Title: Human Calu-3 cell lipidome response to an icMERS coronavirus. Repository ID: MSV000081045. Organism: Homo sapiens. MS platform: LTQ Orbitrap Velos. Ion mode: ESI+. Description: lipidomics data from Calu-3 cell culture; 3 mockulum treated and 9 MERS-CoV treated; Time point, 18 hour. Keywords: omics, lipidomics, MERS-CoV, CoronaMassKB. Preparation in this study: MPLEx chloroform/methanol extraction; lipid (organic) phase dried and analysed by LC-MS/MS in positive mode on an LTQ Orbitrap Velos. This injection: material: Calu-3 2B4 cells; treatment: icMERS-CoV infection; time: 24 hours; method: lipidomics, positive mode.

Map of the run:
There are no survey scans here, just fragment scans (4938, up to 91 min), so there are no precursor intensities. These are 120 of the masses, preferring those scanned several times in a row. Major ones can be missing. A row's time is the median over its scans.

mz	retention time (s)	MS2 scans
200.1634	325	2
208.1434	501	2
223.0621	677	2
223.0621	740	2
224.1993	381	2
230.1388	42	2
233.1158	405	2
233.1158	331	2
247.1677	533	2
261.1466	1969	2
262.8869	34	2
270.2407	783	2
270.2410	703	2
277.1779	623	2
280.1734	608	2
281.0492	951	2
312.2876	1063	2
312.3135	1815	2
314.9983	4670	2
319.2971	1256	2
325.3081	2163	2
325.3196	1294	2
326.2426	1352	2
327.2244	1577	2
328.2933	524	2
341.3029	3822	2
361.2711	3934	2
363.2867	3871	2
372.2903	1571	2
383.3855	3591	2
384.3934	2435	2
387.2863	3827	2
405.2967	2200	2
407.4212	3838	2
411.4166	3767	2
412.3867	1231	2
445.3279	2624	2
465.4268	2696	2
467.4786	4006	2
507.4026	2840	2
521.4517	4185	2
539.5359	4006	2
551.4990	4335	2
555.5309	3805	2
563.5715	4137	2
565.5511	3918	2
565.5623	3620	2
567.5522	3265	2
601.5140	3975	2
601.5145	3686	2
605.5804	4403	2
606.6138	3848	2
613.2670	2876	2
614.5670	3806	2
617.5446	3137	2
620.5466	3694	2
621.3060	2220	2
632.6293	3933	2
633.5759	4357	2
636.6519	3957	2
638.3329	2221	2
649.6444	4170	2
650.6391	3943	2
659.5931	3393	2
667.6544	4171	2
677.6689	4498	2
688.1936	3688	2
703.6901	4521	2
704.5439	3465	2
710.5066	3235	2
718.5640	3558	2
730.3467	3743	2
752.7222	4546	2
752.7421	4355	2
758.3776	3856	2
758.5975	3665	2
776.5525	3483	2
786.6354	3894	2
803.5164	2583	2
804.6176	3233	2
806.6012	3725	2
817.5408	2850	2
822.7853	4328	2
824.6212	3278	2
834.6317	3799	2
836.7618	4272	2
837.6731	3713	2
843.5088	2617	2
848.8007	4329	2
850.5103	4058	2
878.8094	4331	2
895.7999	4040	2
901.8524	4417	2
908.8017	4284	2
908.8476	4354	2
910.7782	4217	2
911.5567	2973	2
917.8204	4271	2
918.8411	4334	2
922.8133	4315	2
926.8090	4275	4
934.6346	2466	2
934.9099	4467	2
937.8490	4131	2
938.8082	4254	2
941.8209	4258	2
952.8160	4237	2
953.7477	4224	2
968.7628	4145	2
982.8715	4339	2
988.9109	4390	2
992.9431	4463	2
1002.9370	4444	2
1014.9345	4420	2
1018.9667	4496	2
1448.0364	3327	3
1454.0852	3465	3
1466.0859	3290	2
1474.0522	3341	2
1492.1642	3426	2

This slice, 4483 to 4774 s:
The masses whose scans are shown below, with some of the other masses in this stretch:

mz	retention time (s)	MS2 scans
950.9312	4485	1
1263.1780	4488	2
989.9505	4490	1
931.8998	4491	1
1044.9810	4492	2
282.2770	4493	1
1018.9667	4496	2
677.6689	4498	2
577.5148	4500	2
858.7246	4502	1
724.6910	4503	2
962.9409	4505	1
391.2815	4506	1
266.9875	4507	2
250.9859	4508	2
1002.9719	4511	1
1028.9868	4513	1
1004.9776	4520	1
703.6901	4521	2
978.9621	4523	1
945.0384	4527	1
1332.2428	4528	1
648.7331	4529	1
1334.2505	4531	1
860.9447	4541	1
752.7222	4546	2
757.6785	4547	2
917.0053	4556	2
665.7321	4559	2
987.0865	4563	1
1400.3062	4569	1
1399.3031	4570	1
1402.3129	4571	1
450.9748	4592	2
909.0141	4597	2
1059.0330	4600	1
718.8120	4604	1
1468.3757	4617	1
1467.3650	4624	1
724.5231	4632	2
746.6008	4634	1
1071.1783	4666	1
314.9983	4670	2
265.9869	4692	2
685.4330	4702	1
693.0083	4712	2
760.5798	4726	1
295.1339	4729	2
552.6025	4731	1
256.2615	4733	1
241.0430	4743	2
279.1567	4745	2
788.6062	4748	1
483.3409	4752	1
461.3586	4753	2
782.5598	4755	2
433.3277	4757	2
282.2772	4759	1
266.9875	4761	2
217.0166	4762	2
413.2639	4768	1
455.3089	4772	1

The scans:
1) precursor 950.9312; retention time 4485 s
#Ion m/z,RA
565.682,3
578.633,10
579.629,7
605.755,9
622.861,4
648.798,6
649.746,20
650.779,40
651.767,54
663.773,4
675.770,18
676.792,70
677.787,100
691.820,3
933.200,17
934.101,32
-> Ion formula probably C61H122NO5+. The selected precursor is its M+2 isotope peak.

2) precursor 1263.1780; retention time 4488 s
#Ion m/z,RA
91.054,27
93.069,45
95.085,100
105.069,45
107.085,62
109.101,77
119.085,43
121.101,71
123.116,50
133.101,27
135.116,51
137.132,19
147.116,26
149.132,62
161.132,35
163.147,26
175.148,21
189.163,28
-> By mass alone: 163.147 C12H19+, 161.132 C12H17+, 149.132 C11H17+, 147.116 C11H15+, 137.132 C10H17+, 135.116 C10H15+, 133.101 C10H13+, 123.116 C9H15+, 121.101 C9H13+, 119.085 C9H11+, 109.101 C8H13+, 107.085 C8H11+, 105.069 C8H9+, 95.085 C7H11+, 93.069 C7H9+, 91.054 C7H7+. Possible markers: 91.054 (benzyl or tropylium).

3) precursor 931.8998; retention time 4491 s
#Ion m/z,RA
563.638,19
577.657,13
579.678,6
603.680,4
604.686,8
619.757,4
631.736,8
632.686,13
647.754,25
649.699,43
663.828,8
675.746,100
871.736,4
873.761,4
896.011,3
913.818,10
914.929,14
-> Ion formula probably C61H119O5+. This scan alone may not settle the call. Much of the strong signal is not assigned to this ion.

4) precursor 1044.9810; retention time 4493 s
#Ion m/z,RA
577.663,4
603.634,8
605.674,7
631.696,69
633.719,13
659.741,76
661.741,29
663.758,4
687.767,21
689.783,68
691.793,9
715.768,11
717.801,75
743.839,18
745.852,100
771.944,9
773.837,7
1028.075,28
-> Ion formula probably C67H130NO6+.
Assigned peaks: 659.741 C47H95+; 715.768 C50H99O+; 745.852 C53H109+

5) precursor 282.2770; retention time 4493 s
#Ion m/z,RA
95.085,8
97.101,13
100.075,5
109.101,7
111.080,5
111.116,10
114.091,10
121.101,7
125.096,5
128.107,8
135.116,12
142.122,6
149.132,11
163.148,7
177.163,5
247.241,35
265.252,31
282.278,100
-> Tentatively the lipid FA 18:1 amide (C18H35NO, [M+H]+).
Assigned peaks: 95.085 C7H11+; 97.101 C7H13+; 100.075 C5H10NO+; 109.101 C8H13+; 111.080 C7H11O+; 111.116 C8H15+; 114.091 C6H12NO+; 121.101 C9H13+; 125.096 C8H13O+; 128.107 C7H14NO+; 135.116 C10H15+; 142.122 C8H16NO+; 149.132 C11H17+; 247.241 C18H31+ (loss of H2O + NH3); 265.252 C18H33O+ (loss of NH3); 282.278 C18H36NO+ precursor

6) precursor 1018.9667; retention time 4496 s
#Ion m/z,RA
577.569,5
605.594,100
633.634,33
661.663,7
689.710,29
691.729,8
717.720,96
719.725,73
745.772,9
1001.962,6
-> Ion formula probably C65H128NO6+.

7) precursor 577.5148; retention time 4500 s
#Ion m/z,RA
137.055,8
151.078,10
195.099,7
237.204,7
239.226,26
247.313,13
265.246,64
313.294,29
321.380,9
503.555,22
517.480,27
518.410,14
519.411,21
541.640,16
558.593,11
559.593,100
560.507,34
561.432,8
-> The ion is C37H69O4+. This scan alone may not settle the call.

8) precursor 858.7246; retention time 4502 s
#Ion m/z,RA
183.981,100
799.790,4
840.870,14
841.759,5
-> Ion formula probably C50H101NO7P+. This scan alone may not settle the call.

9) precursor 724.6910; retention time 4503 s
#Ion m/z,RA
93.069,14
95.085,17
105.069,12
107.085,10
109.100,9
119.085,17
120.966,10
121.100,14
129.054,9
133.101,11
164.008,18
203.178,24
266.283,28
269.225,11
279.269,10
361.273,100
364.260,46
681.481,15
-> Ion formula probably C49H90NO2+. This scan alone may not settle the call.

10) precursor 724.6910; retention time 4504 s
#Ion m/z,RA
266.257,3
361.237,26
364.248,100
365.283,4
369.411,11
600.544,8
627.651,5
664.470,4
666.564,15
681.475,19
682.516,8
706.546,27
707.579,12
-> Ion formula probably C49H90NO2+. This scan alone may not settle the call. Much of the strong signal is not assigned to this ion.

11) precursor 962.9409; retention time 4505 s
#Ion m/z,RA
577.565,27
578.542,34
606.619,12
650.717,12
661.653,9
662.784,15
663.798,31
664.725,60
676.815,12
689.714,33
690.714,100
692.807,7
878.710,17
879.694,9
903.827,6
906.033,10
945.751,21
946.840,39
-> Ion formula probably C62H124NO5+.

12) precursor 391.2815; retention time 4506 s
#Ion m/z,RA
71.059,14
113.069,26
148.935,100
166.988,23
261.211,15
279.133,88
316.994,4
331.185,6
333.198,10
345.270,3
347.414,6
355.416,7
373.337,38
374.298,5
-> Ion formula probably C24H39O4+. This scan alone may not settle the call. Much of the strong signal is not assigned to this ion.

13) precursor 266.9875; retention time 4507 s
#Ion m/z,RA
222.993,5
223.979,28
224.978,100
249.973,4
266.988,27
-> Likely inorganic or metal-containing ion.

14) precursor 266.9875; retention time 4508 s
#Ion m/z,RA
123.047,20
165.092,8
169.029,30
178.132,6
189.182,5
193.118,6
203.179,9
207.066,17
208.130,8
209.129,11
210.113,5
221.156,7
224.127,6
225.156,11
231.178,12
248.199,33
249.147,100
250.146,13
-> Likely inorganic or metal-containing ion. This scan alone may not settle the call.

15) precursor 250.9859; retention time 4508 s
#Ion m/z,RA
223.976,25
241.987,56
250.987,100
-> Likely inorganic or metal-containing ion.

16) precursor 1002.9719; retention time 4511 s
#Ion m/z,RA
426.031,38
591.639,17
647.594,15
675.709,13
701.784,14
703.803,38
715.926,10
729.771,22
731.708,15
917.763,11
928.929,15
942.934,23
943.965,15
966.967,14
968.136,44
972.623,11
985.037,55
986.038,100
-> Ion formula probably C65H128NO5+. This scan alone may not settle the call.

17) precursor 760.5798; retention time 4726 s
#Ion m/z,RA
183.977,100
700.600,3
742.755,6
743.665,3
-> Ion formula probably C42H83NO8P+. This scan alone may not settle the call.

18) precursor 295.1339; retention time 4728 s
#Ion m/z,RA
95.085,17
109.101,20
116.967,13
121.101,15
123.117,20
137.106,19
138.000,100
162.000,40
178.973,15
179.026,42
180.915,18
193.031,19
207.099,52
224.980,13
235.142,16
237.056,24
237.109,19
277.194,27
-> By mass alone: 123.117 C9H15+, 121.101 C9H13+, 109.101 C8H13+, 95.085 C7H11+.

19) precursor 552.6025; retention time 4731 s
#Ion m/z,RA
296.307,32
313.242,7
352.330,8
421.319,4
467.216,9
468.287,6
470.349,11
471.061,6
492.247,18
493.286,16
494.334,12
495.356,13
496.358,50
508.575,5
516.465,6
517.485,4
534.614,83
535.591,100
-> Ion formula probably C37H78NO+. This scan alone may not settle the call.

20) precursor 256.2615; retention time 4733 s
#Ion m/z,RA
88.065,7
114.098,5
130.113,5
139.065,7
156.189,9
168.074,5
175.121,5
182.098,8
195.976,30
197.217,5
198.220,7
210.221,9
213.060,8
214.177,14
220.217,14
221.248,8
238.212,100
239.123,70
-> Ion formula probably C16H34NO+. Much of the strong signal is not assigned to this ion.

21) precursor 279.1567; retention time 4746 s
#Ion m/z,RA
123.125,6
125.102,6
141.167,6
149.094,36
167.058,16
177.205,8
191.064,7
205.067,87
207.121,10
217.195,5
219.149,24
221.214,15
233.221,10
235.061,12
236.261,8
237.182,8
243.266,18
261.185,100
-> The ion is C16H23O4+. This scan alone may not settle the call. Much of the strong signal is not assigned to this ion.

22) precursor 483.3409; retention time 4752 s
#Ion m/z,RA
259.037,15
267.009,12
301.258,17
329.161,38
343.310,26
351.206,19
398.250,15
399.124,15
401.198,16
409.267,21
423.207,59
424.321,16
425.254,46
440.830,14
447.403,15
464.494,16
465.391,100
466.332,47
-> The ion is C29H48NaO4+. This scan alone may not settle the call.

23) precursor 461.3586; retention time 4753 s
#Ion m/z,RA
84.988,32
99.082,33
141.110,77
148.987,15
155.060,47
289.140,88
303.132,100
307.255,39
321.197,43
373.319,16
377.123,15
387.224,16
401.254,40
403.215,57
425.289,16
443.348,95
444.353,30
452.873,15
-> Ion formula probably C29H49O4+. This scan alone may not settle the call. Much of the strong signal is not assigned to this ion.

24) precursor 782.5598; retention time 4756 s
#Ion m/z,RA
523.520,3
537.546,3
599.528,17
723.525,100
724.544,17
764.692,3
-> [M+Na]+ of PC 34:1, C42H82NO8P. This scan alone may not settle the call.
Assigned peaks: 723.525 C40H77NaO7P+ (loss of C2H5NO)

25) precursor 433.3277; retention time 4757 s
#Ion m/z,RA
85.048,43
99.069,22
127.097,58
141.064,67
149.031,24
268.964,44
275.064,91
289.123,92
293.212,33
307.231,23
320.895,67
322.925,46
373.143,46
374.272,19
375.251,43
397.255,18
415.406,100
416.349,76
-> Ion formula probably C27H45O4+. Much of the strong signal is not assigned to this ion.

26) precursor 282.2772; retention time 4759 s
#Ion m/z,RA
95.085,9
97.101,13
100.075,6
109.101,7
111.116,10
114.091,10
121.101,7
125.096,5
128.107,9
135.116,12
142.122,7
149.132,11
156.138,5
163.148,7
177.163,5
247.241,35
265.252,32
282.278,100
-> Tentatively the lipid FA 18:1 amide (C18H35NO, [M+H]+).
Assigned peaks: 95.085 C7H11+; 97.101 C7H13+; 100.075 C5H10NO+; 109.101 C8H13+; 111.116 C8H15+; 114.091 C6H12NO+; 121.101 C9H13+; 125.096 C8H13O+; 128.107 C7H14NO+; 135.116 C10H15+; 142.122 C8H16NO+; 149.132 C11H17+; 156.138 C9H18NO+; 247.241 C18H31+ (loss of H2O + NH3); 265.252 C18H33O+ (loss of NH3); 282.278 C18H36NO+ precursor

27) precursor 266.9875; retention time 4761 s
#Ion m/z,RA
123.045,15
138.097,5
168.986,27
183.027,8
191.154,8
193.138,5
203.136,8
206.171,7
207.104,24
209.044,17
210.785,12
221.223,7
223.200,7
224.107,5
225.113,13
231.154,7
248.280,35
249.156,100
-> Likely inorganic or metal-containing ion. This scan alone may not settle the call.

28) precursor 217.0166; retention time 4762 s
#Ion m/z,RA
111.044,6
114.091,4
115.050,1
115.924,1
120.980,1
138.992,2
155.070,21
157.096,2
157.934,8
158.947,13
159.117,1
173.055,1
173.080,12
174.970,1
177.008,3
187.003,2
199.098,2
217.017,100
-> By mass alone: 111.044 C6H7O2+.

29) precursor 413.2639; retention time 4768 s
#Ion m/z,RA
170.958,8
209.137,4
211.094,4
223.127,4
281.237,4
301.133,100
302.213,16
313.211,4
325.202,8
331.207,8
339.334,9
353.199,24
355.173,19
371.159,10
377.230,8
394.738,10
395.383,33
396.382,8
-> Ion formula probably C24H38NaO4+. This scan alone may not settle the call.

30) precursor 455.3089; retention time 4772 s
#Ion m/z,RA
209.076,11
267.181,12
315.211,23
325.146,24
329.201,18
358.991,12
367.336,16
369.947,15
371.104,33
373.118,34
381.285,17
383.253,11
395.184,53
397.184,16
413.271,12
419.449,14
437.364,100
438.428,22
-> Ion formula probably C27H44NaO4+. This ion alone may not settle the call.

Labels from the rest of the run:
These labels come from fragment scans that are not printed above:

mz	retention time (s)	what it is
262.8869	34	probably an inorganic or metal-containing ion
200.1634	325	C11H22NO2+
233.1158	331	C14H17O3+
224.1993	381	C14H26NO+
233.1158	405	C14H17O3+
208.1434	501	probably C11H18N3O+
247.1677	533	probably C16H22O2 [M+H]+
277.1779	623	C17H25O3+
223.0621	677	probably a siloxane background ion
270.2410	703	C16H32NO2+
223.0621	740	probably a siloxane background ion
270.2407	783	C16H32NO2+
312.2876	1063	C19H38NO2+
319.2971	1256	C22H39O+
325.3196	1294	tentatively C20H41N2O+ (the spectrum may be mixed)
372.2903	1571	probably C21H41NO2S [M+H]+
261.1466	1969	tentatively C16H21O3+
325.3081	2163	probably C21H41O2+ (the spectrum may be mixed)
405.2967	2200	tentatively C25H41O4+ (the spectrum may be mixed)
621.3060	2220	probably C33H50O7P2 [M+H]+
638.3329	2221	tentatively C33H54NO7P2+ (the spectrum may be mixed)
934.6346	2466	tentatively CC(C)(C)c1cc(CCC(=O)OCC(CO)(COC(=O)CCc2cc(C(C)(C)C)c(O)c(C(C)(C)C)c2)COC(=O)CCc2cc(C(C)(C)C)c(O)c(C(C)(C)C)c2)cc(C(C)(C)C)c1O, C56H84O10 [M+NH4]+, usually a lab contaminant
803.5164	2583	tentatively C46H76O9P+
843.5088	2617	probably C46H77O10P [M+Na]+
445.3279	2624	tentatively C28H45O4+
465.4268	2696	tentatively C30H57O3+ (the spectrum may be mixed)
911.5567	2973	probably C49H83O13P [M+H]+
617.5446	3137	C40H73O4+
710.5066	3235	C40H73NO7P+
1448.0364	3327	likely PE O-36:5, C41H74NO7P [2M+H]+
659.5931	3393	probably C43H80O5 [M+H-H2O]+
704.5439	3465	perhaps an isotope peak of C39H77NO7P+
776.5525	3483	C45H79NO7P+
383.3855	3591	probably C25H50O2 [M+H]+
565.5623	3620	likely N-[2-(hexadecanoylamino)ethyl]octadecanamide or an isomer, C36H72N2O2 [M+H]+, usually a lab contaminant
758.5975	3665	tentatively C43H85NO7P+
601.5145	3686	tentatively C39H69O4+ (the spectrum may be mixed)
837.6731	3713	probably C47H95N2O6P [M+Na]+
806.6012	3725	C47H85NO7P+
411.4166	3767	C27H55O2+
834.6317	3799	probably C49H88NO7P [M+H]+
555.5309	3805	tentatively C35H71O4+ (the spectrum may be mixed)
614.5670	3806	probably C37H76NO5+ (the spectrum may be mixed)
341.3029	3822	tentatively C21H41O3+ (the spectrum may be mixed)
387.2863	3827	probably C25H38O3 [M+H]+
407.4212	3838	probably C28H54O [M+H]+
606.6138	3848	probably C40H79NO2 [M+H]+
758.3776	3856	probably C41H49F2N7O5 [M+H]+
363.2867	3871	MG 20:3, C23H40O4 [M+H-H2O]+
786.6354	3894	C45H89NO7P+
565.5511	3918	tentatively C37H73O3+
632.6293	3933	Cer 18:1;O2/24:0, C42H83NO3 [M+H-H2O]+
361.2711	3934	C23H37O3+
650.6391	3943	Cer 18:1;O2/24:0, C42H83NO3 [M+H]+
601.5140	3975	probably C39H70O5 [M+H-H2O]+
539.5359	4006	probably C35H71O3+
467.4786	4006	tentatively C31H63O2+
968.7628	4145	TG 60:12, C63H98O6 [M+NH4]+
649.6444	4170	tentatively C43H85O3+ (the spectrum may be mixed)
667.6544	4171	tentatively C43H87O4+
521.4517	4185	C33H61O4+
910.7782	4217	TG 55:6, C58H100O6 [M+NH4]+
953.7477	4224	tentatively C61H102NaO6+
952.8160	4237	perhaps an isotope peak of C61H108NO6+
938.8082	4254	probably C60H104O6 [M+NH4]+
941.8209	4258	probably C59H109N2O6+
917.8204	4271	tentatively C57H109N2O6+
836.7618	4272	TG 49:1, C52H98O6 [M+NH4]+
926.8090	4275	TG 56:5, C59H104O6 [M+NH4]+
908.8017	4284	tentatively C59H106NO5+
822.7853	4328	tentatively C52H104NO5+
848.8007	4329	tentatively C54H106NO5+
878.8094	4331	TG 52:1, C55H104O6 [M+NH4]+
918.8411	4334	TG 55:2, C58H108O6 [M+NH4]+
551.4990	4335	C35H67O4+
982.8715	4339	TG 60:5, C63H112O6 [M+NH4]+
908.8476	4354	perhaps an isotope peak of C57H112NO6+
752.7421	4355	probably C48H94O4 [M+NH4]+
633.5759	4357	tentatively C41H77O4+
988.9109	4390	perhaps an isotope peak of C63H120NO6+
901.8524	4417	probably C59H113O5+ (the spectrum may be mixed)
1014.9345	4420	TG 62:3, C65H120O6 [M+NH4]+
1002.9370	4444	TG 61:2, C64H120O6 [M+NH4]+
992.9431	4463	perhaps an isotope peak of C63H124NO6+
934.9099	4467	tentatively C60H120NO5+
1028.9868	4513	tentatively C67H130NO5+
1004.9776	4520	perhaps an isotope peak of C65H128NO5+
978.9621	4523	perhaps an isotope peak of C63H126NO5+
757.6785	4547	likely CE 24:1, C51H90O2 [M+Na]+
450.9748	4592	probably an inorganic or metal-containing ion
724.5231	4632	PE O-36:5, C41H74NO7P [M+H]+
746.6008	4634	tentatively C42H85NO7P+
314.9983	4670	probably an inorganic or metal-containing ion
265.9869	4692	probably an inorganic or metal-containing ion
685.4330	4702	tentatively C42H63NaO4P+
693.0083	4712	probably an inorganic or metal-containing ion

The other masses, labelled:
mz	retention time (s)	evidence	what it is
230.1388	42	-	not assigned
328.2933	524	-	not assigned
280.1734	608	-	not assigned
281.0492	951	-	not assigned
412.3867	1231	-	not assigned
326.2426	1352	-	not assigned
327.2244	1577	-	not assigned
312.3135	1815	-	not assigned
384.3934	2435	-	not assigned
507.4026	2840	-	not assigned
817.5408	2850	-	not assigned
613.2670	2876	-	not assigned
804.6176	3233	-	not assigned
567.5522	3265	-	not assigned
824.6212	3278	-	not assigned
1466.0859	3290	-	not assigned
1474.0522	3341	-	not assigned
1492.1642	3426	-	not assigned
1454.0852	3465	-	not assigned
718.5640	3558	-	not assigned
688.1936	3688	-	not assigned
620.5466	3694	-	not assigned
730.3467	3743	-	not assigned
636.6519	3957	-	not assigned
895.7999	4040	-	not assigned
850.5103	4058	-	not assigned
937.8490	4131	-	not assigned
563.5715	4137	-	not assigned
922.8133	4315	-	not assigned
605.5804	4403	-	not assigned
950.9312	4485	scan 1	perhaps an isotope peak of C61H122NO5+
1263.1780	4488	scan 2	not assigned
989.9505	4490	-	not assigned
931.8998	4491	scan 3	tentatively C61H119O5+ (the spectrum may be mixed)
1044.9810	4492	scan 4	tentatively C67H130NO6+
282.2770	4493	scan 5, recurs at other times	tentatively FA 18:1 amide, C18H35NO [M+H]+, usually a lab contaminant (perhaps background, or a peak's tail)
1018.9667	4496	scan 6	tentatively C65H128NO6+
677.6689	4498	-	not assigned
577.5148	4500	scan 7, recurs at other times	probably C37H69O4+ (perhaps background, or a peak's tail)
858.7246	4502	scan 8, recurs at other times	tentatively C50H101NO7P+ (perhaps background, or a peak's tail)
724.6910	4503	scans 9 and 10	tentatively C49H90NO2+
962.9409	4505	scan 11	tentatively C62H124NO5+
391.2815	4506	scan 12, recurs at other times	tentatively C24H39O4+ (the spectrum may be mixed) (perhaps background, or a peak's tail)
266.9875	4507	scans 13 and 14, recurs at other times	probably an inorganic or metal-containing ion (perhaps background, or a peak's tail)
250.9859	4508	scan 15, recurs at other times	probably an inorganic or metal-containing ion (perhaps background, or a peak's tail)
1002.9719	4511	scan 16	tentatively C65H128NO5+
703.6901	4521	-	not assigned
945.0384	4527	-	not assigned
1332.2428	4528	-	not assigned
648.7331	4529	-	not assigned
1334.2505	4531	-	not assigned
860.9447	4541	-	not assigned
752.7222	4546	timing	probably [M+NH4]+ of the molecule that gives 757.6785 (likely CE 24:1)
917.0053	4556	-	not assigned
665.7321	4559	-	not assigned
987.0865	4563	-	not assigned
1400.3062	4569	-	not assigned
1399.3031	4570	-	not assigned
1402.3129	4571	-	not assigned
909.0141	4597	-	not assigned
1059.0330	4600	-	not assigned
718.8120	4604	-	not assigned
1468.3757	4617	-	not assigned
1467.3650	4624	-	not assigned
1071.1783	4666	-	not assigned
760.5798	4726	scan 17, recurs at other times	tentatively C42H83NO8P+ (perhaps background, or a peak's tail)
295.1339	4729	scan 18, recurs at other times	not assigned (perhaps background, or a peak's tail)
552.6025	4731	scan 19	tentatively C37H78NO+
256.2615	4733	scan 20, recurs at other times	tentatively C16H34NO+ (the spectrum may be mixed) (perhaps background, or a peak's tail)
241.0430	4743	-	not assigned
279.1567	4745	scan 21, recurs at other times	probably C16H23O4+ (the spectrum may be mixed) (perhaps background, or a peak's tail)
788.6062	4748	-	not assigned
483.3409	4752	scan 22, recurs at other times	probably C29H48NaO4+ (perhaps background, or a peak's tail)
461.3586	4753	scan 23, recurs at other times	tentatively C29H49O4+ (the spectrum may be mixed) (perhaps background, or a peak's tail)
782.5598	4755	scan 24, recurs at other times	likely PC 34:1, C42H82NO8P [M+Na]+ (perhaps background, or a peak's tail)
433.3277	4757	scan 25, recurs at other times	tentatively C27H45O4+ (the spectrum may be mixed) (perhaps background, or a peak's tail)
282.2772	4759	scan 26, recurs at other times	tentatively FA 18:1 amide, C18H35NO [M+H]+, usually a lab contaminant (perhaps background, or a peak's tail)
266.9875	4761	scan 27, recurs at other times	probably an inorganic or metal-containing ion (perhaps background, or a peak's tail)
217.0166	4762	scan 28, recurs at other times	not assigned (perhaps background, or a peak's tail)
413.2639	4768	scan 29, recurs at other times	tentatively C24H38NaO4+ (perhaps background, or a peak's tail)
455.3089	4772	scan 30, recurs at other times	tentatively C27H44NaO4+ (perhaps background, or a peak's tail)

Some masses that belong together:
- At 4547 s, 2 masses probably come from one molecule, likely CE 24:1 (C51H90O2): 757.6785 [M+Na]+ and 752.7222 [M+NH4]+.